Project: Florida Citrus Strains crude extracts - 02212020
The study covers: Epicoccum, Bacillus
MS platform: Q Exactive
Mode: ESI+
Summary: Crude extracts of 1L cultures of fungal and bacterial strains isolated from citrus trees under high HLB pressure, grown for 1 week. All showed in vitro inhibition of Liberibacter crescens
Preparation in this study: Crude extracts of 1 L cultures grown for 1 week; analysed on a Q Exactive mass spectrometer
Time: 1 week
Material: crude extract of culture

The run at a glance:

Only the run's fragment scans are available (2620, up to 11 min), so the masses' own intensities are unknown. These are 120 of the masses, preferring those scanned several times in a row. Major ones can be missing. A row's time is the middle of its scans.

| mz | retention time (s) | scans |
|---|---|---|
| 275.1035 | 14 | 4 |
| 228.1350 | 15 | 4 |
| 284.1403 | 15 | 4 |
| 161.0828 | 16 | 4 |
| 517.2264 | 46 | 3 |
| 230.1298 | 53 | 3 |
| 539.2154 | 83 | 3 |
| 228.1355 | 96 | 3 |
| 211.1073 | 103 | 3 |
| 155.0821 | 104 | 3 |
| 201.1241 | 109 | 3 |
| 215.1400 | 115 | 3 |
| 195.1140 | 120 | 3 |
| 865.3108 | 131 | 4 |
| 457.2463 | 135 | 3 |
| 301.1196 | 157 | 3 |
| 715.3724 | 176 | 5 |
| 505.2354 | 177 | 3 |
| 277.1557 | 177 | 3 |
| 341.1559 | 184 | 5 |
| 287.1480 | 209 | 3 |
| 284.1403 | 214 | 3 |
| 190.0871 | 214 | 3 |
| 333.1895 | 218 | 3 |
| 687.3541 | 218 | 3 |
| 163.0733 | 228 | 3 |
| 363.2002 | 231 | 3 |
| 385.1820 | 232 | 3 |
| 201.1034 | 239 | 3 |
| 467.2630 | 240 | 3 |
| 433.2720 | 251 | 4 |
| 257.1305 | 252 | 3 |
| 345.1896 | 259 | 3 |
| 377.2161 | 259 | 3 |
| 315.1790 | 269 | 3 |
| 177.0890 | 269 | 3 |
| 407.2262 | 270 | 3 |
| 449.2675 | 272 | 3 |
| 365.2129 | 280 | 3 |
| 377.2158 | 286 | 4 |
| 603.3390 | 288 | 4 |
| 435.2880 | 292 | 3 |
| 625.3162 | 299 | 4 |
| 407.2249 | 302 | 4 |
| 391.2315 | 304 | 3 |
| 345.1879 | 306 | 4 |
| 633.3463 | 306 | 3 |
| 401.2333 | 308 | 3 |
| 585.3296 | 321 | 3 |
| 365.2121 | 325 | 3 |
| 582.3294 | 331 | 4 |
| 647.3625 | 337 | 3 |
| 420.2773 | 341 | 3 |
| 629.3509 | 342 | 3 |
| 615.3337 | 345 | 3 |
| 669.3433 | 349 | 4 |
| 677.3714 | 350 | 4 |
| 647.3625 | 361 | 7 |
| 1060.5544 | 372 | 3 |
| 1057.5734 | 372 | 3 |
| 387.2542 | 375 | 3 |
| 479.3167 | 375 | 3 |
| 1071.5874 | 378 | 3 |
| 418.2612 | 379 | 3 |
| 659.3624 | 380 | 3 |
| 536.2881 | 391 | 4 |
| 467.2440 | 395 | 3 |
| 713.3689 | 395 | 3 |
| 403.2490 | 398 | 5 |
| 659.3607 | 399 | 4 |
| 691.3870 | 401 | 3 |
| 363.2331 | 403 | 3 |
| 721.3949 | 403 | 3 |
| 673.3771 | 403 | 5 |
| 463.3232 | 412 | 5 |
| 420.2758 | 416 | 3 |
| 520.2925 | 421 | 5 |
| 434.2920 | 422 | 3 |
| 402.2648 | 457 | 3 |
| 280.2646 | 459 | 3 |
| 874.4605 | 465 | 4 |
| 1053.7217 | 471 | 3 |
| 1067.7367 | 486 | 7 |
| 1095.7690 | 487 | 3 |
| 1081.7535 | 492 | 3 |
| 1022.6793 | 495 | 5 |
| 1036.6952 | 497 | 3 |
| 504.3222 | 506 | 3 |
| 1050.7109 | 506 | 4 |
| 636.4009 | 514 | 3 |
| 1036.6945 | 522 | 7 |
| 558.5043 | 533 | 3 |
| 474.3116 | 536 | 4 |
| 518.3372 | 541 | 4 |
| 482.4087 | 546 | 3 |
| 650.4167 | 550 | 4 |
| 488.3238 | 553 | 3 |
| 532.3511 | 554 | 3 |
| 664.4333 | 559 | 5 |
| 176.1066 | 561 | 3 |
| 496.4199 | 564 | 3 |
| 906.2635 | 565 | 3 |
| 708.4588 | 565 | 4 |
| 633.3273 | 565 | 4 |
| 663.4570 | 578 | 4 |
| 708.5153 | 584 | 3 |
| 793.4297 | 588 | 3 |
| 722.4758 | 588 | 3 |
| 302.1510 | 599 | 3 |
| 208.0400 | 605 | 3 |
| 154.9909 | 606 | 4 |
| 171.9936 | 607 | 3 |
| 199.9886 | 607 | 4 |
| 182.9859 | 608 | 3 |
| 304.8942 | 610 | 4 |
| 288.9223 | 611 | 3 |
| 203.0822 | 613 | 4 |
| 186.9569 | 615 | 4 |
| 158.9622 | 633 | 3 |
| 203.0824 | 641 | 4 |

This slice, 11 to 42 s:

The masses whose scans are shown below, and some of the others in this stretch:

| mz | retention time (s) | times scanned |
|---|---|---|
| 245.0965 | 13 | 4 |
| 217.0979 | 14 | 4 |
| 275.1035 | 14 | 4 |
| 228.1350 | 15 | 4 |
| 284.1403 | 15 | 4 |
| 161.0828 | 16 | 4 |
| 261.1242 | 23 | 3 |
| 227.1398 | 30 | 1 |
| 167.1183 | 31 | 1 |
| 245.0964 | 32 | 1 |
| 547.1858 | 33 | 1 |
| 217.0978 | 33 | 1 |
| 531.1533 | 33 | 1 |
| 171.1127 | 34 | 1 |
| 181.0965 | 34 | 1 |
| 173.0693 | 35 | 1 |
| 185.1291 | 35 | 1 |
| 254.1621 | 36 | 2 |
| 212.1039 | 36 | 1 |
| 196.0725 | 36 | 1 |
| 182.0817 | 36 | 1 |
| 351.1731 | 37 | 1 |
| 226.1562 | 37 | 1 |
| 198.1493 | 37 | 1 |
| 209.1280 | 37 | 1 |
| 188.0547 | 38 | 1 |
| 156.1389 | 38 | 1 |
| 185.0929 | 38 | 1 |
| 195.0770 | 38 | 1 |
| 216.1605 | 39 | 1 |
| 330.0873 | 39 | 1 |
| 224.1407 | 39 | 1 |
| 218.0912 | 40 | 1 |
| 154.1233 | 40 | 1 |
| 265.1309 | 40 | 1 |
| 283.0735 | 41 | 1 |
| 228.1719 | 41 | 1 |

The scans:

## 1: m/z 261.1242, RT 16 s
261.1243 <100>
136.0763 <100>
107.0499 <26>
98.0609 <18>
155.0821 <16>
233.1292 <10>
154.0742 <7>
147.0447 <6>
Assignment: [M+H]+ of cyclo(tyrosyl-prolyl) (C14H16N2O3); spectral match. N12CCCC1C(=O)NC(Cc1ccc(O)cc1)C2=O. Compound class: Carboxylic acids and derivatives.
Annotated peaks: 261.1243: C14H17N2O3+ precursor | 233.1292: C13H17N2O2+ loss of CO | 155.0821: C7H11N2O2+ (piece *C1NC(=O)C2CCCN2C1=O) | 147.0447: C9H7O2+ | 136.0763: C8H10NO+ tyrosine immonium | 107.0499: C7H7O+ hydroxybenzyl | 98.0609: C5H8NO+

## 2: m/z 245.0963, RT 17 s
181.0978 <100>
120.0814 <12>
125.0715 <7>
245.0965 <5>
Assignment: C10H17N2O3S+; most likely C10H16N2O3S as [M+H]+. No structure assigned. Confidence 0.97. Class: Carboxylic acids and derivatives.
Candidates for C10H16N2O3S [M+H]+, with the chance of each: Cyclo(L-Pro-OMet), C[S+]([O-])CCC1NC(=O)C2CCCN2C1=O (36%) | none of these (64%)
Annotated peaks: 245.0965: C10H17N2O3S+ precursor | 181.0978: C9H13N2O2+ loss of CH4OS | 125.0715: C6H9N2O+ | 120.0814: C8H10N+

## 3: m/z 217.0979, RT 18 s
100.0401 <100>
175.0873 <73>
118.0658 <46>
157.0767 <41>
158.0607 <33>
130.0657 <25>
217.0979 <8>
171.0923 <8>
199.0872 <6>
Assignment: C12H13N2O2+; most likely C12H12N2O2 as [M+H]+. No structure assigned. Confidence 0.98. Class: Indoles and derivatives.
Candidates for C12H12N2O2 [M+H]+, with the chance of each: N-Acetyl-beta-oxotryptamine, CC(=O)NCC(=O)c1c[nH]c2ccccc12 (41%) | N-[(1S)-1-(1H-indol-3-yl)-2-oxoethyl]acetamide, CC(=O)NC(C=O)c1c[nH]c2ccccc12 (4%) | none of these (55%)
Annotated peaks: 217.0979: C12H13N2O2+ precursor | 199.0872: C12H11N2O+ loss of H2O | 175.0873: C10H11N2O+ loss of C2H2O | 171.0923: C11H11N2+ loss of CH2O2 | 158.0607: C10H8NO+ loss of C2H5NO | 157.0767: C10H9N2+ loss of C2H4O2 | 130.0657: C9H8N+ loss of C3H5NO2 | 118.0658: C8H8N+ loss of C4H5NO2 | 100.0401: C4H6NO2+

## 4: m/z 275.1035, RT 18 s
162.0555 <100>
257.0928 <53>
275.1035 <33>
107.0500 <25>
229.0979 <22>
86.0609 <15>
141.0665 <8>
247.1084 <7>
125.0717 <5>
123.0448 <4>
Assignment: C14H15N2O4+; most likely C14H14N2O4 as [M+H]+. No structure assigned. Confidence 0.92.
Candidates for C14H14N2O4 [M+H]+, with the chance of each: 4-[(4-oxo-1H-quinoline-2-carbonyl)amino]butanoic acid, O=C(O)CCCNC(=O)c1cc(=O)c2ccccc2[nH]1 (13%) | O=C1NC(=Cc2ccc(O)cc2)C(=O)N2CC(O)CC12 (in silico) (4%) | none of these (83%)
Annotated peaks: 275.1035: C14H15N2O4+ precursor | 257.0928: C14H13N2O3+ loss of H2O | 247.1084: C13H15N2O3+ loss of CO | 229.0979: C13H13N2O2+ loss of CH2O2 | 162.0555: C9H8NO2+ | 141.0665: C6H9N2O2+ | 125.0717: C6H9N2O+ | 123.0448: C7H7O2+ | 107.0500: C7H7O+ | 86.0609: C4H8NO+

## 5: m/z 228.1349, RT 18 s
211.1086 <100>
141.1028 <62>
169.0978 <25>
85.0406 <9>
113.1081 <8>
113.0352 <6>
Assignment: C10H18N3O3+; most likely C10H17N3O3 as [M+H]+. No structure assigned. Confidence 0.90. Class: Carboxylic acids and derivatives.
Candidates for C10H17N3O3 [M+H]+, with the chance of each: Cordycedipeptide A, CCC(C)C1NC(=O)C(CC(N)=O)NC1=O (22%) | CC(C)CC1NC(=O)C(CC(N)=O)NC1=O (20%) | none of these (58%)
Annotated peaks: 211.1086: C10H15N2O3+ loss of NH3 | 169.0978: C8H13N2O2+ loss of C2H5NO | 141.1028: C7H13N2O+ loss of C3H5NO2 | 113.1081: C6H13N2+ | 113.0352: C4H5N2O2+ | 85.0406: C3H5N2O+

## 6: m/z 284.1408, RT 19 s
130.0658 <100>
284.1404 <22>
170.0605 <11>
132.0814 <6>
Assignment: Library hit: cyclo(L-Trp-L-Pro); C16H17N3O2; [M+H]+; O=C1NC(Cc2c[nH]c3ccccc23)C(=O)N2CCCC12. (Organic acids and derivatives / Carboxylic acids and derivatives).
Annotated peaks: 284.1404: C16H18N3O2+ precursor | 170.0605: C11H8NO+ | 132.0814: C9H10N+ (piece *Cc1c[nH]c2ccccc12) | 130.0658: C9H8N+ indolylmethyl (quinolinium)

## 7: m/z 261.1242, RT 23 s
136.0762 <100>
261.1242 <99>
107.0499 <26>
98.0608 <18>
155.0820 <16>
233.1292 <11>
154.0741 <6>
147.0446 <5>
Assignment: C14H16N2O3, seen as [M+H]+. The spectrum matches cyclo(tyrosyl-prolyl), O=C1NC(Cc2ccc(O)cc2)C(=O)N2CCCC12 (MSI level 2). Class: Organic acids and derivatives / Carboxylic acids and derivatives.
Annotated peaks: 261.1242: C14H17N2O3+ precursor | 233.1292: C13H17N2O2+ loss of CO | 155.0820: C7H11N2O2+ (piece *C1NC(=O)C2CCCN2C1=O) | 147.0446: C9H7O2+ | 136.0762: C8H10NO+ tyrosine immonium | 107.0499: C7H7O+ hydroxybenzyl | 98.0608: C5H8NO+

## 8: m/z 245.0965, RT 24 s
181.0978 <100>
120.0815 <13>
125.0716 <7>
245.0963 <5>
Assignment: C10H17N2O3S+; most likely C10H16N2O3S as [M+H]+. No structure assigned. Confidence 0.97. Class: Carboxylic acids and derivatives.
Candidates for C10H16N2O3S [M+H]+, with the chance of each: Cyclo(L-Pro-OMet), C[S+]([O-])CCC1NC(=O)C2CCCN2C1=O (36%) | none of these (64%)
Annotated peaks: 245.0963: C10H17N2O3S+ precursor | 181.0978: C9H13N2O2+ loss of CH4OS | 125.0716: C6H9N2O+ | 120.0815: C8H10N+

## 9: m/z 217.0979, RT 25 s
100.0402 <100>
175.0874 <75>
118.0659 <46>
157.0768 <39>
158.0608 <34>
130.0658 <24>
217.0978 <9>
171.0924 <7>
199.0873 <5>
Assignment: C12H13N2O2+; most likely C12H12N2O2 as [M+H]+. No structure assigned. Confidence 0.98. Class: Indoles and derivatives.
Candidates for C12H12N2O2 [M+H]+, with the chance of each: N-Acetyl-beta-oxotryptamine, CC(=O)NCC(=O)c1c[nH]c2ccccc12 (41%) | N-[(1S)-1-(1H-indol-3-yl)-2-oxoethyl]acetamide, CC(=O)NC(C=O)c1c[nH]c2ccccc12 (4%) | none of these (55%)
Annotated peaks: 217.0978: C12H13N2O2+ precursor | 199.0873: C12H11N2O+ loss of H2O | 175.0874: C10H11N2O+ loss of C2H2O | 171.0924: C11H11N2+ loss of CH2O2 | 158.0608: C10H8NO+ loss of C2H5NO | 157.0768: C10H9N2+ loss of C2H4O2 | 130.0658: C9H8N+ loss of C3H5NO2 | 118.0659: C8H8N+ loss of C4H5NO2 | 100.0402: C4H6NO2+

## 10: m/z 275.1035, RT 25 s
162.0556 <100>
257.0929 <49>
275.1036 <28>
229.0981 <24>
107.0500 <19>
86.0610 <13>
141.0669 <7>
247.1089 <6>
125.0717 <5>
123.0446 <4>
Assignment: C14H15N2O4+; most likely C14H14N2O4 as [M+H]+. No structure assigned. Confidence 0.92.
Candidates for C14H14N2O4 [M+H]+, with the chance of each: 4-[(4-oxo-1H-quinoline-2-carbonyl)amino]butanoic acid, O=C(O)CCCNC(=O)c1cc(=O)c2ccccc2[nH]1 (13%) | O=C1NC(=Cc2ccc(O)cc2)C(=O)N2CC(O)CC12 (in silico) (4%) | none of these (83%)
Annotated peaks: 275.1036: C14H15N2O4+ precursor | 257.0929: C14H13N2O3+ loss of H2O | 247.1089: C13H15N2O3+ loss of CO | 229.0981: C13H13N2O2+ loss of CH2O2 | 162.0556: C9H8NO2+ | 141.0669: C6H9N2O2+ | 125.0717: C6H9N2O+ | 123.0446: C7H7O2+ | 107.0500: C7H7O+ | 86.0610: C4H8NO+

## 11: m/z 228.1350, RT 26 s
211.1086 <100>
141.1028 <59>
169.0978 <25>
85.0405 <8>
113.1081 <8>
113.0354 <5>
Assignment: C10H18N3O3+; most likely C10H17N3O3 as [M+H]+. No structure assigned. Confidence 0.90. Class: Carboxylic acids and derivatives.
Candidates for C10H17N3O3 [M+H]+, with the chance of each: Cordycedipeptide A, CCC(C)C1NC(=O)C(CC(N)=O)NC1=O (22%) | CC(C)CC1NC(=O)C(CC(N)=O)NC1=O (20%) | none of these (58%)
Annotated peaks: 211.1086: C10H15N2O3+ loss of NH3 | 169.0978: C8H13N2O2+ loss of C2H5NO | 141.1028: C7H13N2O+ loss of C3H5NO2 | 113.1081: C6H13N2+ | 113.0354: C4H5N2O2+ | 85.0405: C3H5N2O+

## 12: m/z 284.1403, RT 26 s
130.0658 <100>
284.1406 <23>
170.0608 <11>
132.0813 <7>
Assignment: [M+H]+, C16H17N3O2, O=C1NC(Cc2c[nH]c3ccccc23)C(=O)N2CCCC12, cyclo(L-Trp-L-Pro) [level 2]. Compound class: Carboxylic acids and derivatives.
Annotated peaks: 284.1406: C16H18N3O2+ precursor | 170.0608: C11H8NO+ | 132.0813: C9H10N+ (piece *Cc1c[nH]c2ccccc12) | 130.0658: C9H8N+ indolylmethyl (quinolinium)

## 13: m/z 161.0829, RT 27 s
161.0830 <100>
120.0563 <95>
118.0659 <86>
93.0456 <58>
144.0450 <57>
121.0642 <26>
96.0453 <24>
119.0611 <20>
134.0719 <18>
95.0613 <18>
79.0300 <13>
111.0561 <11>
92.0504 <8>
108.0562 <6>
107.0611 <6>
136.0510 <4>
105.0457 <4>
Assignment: Composition C8H9N4+; not identified further. Confidence 1.00.
Annotated peaks: 161.0830: C8H9N4+ precursor | 134.0719: C7H8N3+ loss of HCN | 121.0642: C6H7N3+• | 120.0563: C6H6N3+ loss of C2H3N | 119.0611: C7H7N2+ loss of CH2N2 | 108.0562: C5H6N3+ loss of C3H3N | 107.0611: C6H7N2+ loss of C2H2N2 | 105.0457: C6H5N2+ loss of C2H4N2 | 95.0613: C5H7N2+ loss of C3H2N2 | 93.0456: C5H5N2+ loss of C3H4N2 | 92.0504: C6H6N+ loss of C2H3N3 | 79.0300: C4H3N2+ loss of C4H6N2

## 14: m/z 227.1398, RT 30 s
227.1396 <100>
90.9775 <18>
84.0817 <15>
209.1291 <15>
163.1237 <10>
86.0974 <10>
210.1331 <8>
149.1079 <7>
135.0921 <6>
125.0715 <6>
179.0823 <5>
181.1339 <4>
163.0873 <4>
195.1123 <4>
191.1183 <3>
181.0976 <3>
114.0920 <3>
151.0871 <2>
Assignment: Tentative composition C11H19N2O3+. Confidence 0.84.
Candidates for C11H18N2O3 [M+H]+, with the chance of each: CCC(C)C1C(=O)N2CCCC2C(=O)N1O (4%) | cyclo(2-Hydroxy-Pro-Leu), CC(C)CC1NC(=O)C2(O)CCCN2C1=O (3%) | CC(C)CC1N=C(O)C2CCC(O)N2C1=O (3%) | none of these (90%)
Annotated peaks: 227.1396: C11H19N2O3+ precursor | 209.1291: C11H17N2O2+ loss of H2O | 191.1183: C11H15N2O+ loss of 2 H2O | 181.1339: C10H17N2O+ loss of CH2O2 | 181.0976: C9H13N2O2+ loss of C2H6O | 179.0823: C9H11N2O2+ | 163.1237: C10H15N2+ loss of CH2O2 + H2O | 163.0873: C9H11N2O+ | 151.0871: C8H11N2O+ loss of C3H8O2 | 149.1079: C9H13N2+ loss of C2H6O3 | 135.0921: C8H11N2+ loss of C3H8O3 | 125.0715: C6H9N2O+ | 114.0920: C6H12NO+ | 86.0974: C5H12N+ | 84.0817: C5H10N+

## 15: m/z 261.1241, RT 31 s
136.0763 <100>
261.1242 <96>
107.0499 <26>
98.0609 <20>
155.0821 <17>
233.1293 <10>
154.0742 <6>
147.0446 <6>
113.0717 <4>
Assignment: Level 2: cyclo(tyrosyl-prolyl) | C14H16N2O3 | [M+H]+ | O=C1NC(Cc2ccc(O)cc2)C(=O)N2CCCC12. Compound class: Carboxylic acids and derivatives.
Annotated peaks: 261.1242: C14H17N2O3+ precursor | 233.1293: C13H17N2O2+ loss of CO | 155.0821: C7H11N2O2+ (piece *C1NC(=O)C2CCCN2C1=O) | 147.0446: C9H7O2+ | 136.0763: C8H10NO+ tyrosine immonium | 113.0717: C5H9N2O+ | 107.0499: C7H7O+ hydroxybenzyl | 98.0609: C5H8NO+

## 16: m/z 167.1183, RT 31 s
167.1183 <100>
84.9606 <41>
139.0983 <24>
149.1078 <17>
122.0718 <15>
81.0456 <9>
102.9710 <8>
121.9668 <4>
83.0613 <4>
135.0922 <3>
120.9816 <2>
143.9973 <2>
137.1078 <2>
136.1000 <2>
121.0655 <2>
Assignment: Tentative composition C9H15N2O+. This ion alone may not settle the call.

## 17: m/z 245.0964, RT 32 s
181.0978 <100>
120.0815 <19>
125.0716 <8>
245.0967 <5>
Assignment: C10H17N2O3S+; most likely C10H16N2O3S as [M+H]+. No structure assigned. Confidence 0.96. Class: Carboxylic acids and derivatives.
Candidates for C10H16N2O3S [M+H]+, with the chance of each: Cyclo(L-Pro-OMet), C[S+]([O-])CCC1NC(=O)C2CCCN2C1=O (36%) | none of these (64%)
Annotated peaks: 245.0967: C10H17N2O3S+ precursor | 181.0978: C9H13N2O2+ loss of CH4OS | 125.0716: C6H9N2O+ | 120.0815: C8H10N+

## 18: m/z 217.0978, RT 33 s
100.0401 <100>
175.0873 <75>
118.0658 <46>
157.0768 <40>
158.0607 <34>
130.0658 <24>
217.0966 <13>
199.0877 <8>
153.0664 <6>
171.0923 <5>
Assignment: Composition C12H13N2O2+; not identified further. Confidence 1.00. Class: Indoles and derivatives.
Annotated peaks: 217.0966: C12H13N2O2+ precursor | 199.0877: C12H11N2O+ loss of H2O | 175.0873: C10H11N2O+ loss of C2H2O | 171.0923: C11H11N2+ loss of CH2O2 | 158.0607: C10H8NO+ loss of C2H5NO | 157.0768: C10H9N2+ loss of C2H4O2 | 153.0664: C7H9N2O2+ loss of C5H4 | 130.0658: C9H8N+ loss of C3H5NO2 | 118.0658: C8H8N+ loss of C4H5NO2 | 100.0401: C4H6NO2+

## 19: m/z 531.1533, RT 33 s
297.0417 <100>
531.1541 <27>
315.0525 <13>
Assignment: Candidate ion formulas, none certain: C18H33N2O12P2+ 0.31; C27H23N4O8+ 0.09. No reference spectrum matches.

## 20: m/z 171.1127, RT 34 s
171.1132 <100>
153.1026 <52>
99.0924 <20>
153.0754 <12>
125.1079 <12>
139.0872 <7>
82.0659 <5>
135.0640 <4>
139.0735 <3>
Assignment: C8H15N2O2+; most likely C8H14N2O2 as [M+H]+. No structure assigned. Confidence 0.81.
Annotated peaks: 171.1132: C8H15N2O2+ precursor | 153.1026: C8H13N2O+ loss of H2O | 139.0872: C7H11N2O+ loss of CH4O | 125.1079: C7H13N2+ loss of CH2O2 | 99.0924: C5H11N2+ loss of C3H4O2 | 82.0659: C5H8N+ loss of C3H7NO2

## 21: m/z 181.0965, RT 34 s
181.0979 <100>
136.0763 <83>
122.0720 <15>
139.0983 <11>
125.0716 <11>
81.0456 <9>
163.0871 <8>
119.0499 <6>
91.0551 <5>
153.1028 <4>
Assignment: Composition C9H13N2O2+; not identified further. Confidence 0.92.
Annotated peaks: 181.0979: C9H13N2O2+ precursor | 163.0871: C9H11N2O+ loss of H2O | 153.1028: C8H13N2O+ loss of CO | 136.0763: C8H10NO+ loss of CH3NO | 125.0716: C6H9N2O+ loss of C3H4O | 119.0499: C8H7O+ loss of CH6N2O | 91.0551: C7H7+ loss of C2H6N2O2 | 81.0456: C4H5N2+

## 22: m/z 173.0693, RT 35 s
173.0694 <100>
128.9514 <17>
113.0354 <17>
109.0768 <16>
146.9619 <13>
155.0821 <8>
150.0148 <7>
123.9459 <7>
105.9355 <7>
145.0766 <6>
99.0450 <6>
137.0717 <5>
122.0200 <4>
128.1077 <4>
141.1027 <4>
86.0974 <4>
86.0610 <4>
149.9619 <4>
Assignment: Composition C8H10N2NaO+; not identified further. This ion alone may not settle the call.

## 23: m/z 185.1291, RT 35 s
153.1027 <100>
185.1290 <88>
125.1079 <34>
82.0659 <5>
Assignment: Composition C9H17N2O2+; not identified further. Confidence 1.00.
Annotated peaks: 185.1290: C9H17N2O2+ precursor | 153.1027: C8H13N2O+ loss of CH4O | 125.1079: C7H13N2+ loss of C2H4O2 | 82.0659: C5H8N+

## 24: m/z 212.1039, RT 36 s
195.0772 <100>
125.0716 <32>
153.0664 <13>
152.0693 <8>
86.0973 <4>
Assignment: C9H14N3O3+; most likely C9H13N3O3 as [M+H]+. No structure assigned. Confidence 0.93. Class: Carboxylic acids and derivatives.
Candidates for C9H13N3O3 [M+H]+, with the chance of each: NC(=O)CC1NC(=O)C2CCCN2C1=O (in silico) (21%) | none of these (79%)
Annotated peaks: 195.0772: C9H11N2O3+ loss of NH3 | 153.0664: C7H9N2O2+ loss of C2H5NO | 125.0716: C6H9N2O+ loss of C3H5NO2 | 86.0973: C5H12N+

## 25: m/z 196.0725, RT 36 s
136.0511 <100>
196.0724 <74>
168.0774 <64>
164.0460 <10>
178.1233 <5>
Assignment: C8H10N3O3+; most likely C8H9N3O3 as [M+H]+. No structure assigned. Confidence 0.71.
Annotated peaks: 196.0724: C8H10N3O3+ precursor | 168.0774: C7H10N3O2+ loss of CO | 164.0460: C7H6N3O2+ loss of CH4O | 136.0511: C6H6N3O+ loss of C2H4O2

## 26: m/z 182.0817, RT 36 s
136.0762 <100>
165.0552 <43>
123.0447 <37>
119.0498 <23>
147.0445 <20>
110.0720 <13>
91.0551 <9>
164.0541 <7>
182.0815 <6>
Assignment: Level 2: Tyrosine | C9H11NO3 | [M+H]+ | NC(Cc1ccc(O)cc1)C(=O)O. Class: Organic acids and derivatives / Carboxylic acids and derivatives.
Annotated peaks: 182.0815: C9H12NO3+ precursor | 165.0552: C9H9O3+ loss of NH3 | 147.0445: C9H7O2+ loss of H2O + NH3 | 136.0762: C8H10NO+ loss of CH2O2 | 123.0447: C7H7O2+ loss of C2H5NO | 119.0498: C8H7O+ loss of CH5NO2 | 91.0551: C7H7+ loss of C2H5NO3

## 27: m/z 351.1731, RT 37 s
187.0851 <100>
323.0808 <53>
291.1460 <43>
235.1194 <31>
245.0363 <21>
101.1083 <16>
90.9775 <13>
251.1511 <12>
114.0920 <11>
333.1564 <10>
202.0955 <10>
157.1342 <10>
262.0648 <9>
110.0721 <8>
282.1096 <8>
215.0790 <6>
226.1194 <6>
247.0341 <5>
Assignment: Low-mass fragments fit 157.1342 C8H17N2O+, 114.0920 C6H12NO+, 110.0721 C5H8N3+, 101.1083 C5H13N2+. No confident formula. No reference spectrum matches.

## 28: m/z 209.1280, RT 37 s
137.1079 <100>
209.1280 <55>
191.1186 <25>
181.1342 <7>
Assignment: Precursor loses H2O to 191.1186. Low-mass fragments fit 137.1079 C8H13N2+. No confident formula. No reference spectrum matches.

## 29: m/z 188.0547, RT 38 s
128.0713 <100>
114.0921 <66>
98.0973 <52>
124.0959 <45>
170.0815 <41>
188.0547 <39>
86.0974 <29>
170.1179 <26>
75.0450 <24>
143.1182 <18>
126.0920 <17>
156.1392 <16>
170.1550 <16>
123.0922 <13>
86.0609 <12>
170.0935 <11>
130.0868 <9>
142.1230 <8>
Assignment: Low-mass fragments fit 128.0713 C6H10NO2+, 86.0609 C4H8NO+, 75.0450 C3H7O2+. No confident formula. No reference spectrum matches.

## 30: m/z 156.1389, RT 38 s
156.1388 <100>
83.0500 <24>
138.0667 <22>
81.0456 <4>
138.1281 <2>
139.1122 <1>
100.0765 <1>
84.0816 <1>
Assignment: Composition C9H18NO+; not identified further.

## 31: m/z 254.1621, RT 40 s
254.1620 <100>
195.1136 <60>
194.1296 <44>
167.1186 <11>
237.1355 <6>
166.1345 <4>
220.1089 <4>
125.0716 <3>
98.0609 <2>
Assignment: Tentatively Verpacamide A, NC(N)=NCCCC1NC(=O)C2CCCN2C1=O or a related isomer (C11H19N5O2, [M+H]+). Confidence 0.60. Class: Carboxylic acids and derivatives.
Annotated peaks: 254.1620: C11H20N5O2+ precursor | 237.1355: C11H17N4O2+ loss of NH3 | 195.1136: C10H15N2O2+ loss of CH5N3 | 194.1296: C10H16N3O+ loss of CH4N2O | 167.1186: C9H15N2O+ loss of C2H5N3O | 166.1345: C9H16N3+ loss of C2H4N2O2 | 125.0716: C6H9N2O+ | 98.0609: C5H8NO+

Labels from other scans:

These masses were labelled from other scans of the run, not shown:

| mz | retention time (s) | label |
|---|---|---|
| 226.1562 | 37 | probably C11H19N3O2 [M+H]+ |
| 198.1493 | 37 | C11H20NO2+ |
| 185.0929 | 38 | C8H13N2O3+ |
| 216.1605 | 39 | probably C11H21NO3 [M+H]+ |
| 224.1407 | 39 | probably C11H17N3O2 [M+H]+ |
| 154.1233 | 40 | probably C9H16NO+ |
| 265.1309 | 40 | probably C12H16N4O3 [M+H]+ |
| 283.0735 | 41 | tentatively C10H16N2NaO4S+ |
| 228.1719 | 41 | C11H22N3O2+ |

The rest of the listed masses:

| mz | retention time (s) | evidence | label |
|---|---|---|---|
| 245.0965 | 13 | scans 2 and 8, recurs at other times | probably C10H16N2O3S [M+H]+ (perhaps background, or a peak's tail) |
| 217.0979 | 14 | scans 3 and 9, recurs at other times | probably C12H12N2O2 [M+H]+ (perhaps background, or a peak's tail) |
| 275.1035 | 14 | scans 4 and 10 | probably C14H14N2O4 [M+H]+ |
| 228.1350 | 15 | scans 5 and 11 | probably C10H17N3O3 [M+H]+ |
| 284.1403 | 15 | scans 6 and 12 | putatively cyclo(L-Trp-L-Pro), C16H17N3O2 [M+H]+ |
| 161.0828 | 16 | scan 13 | C8H9N4+ |
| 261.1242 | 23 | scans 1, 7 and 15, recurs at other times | putatively cyclo(tyrosyl-prolyl), C14H16N2O3 [M+H]+ (perhaps background, or a peak's tail) |
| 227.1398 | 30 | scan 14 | tentatively C11H19N2O3+ |
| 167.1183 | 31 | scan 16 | tentatively C9H15N2O+ |
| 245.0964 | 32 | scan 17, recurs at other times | probably C10H16N2O3S [M+H]+ (perhaps background, or a peak's tail) |
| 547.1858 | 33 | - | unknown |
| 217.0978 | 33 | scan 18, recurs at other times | C12H13N2O2+ (perhaps background, or a peak's tail) |
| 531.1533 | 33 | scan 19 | unknown |
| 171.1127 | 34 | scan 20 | probably C8H14N2O2 [M+H]+ |
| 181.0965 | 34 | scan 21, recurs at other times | C9H13N2O2+ (perhaps background, or a peak's tail) |
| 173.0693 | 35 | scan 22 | probably C8H10N2NaO+ |
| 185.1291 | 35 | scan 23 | C9H17N2O2+ |
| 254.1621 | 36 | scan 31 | tentatively Verpacamide A or an isomer, C11H19N5O2 [M+H]+ |
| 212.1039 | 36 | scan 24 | probably C9H13N3O3 [M+H]+ |
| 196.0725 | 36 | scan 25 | probably C8H9N3O3 [M+H]+ |
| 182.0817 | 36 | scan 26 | putatively Tyrosine, C9H11NO3 [M+H]+ |
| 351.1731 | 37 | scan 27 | unknown |
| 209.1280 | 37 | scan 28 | unknown |
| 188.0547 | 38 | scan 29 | unknown |
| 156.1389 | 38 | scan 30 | probably C9H18NO+ |
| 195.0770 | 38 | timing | probably [M+H-NH3]+ of the molecule that gives 212.1039 (C9H13N3O3) |
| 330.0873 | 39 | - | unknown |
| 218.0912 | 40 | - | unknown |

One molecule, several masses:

- At 36 s, 2 masses probably come from one molecule, C9H13N3O3: 212.1039 [M+H]+ and 195.0770 [M+H-NH3]+.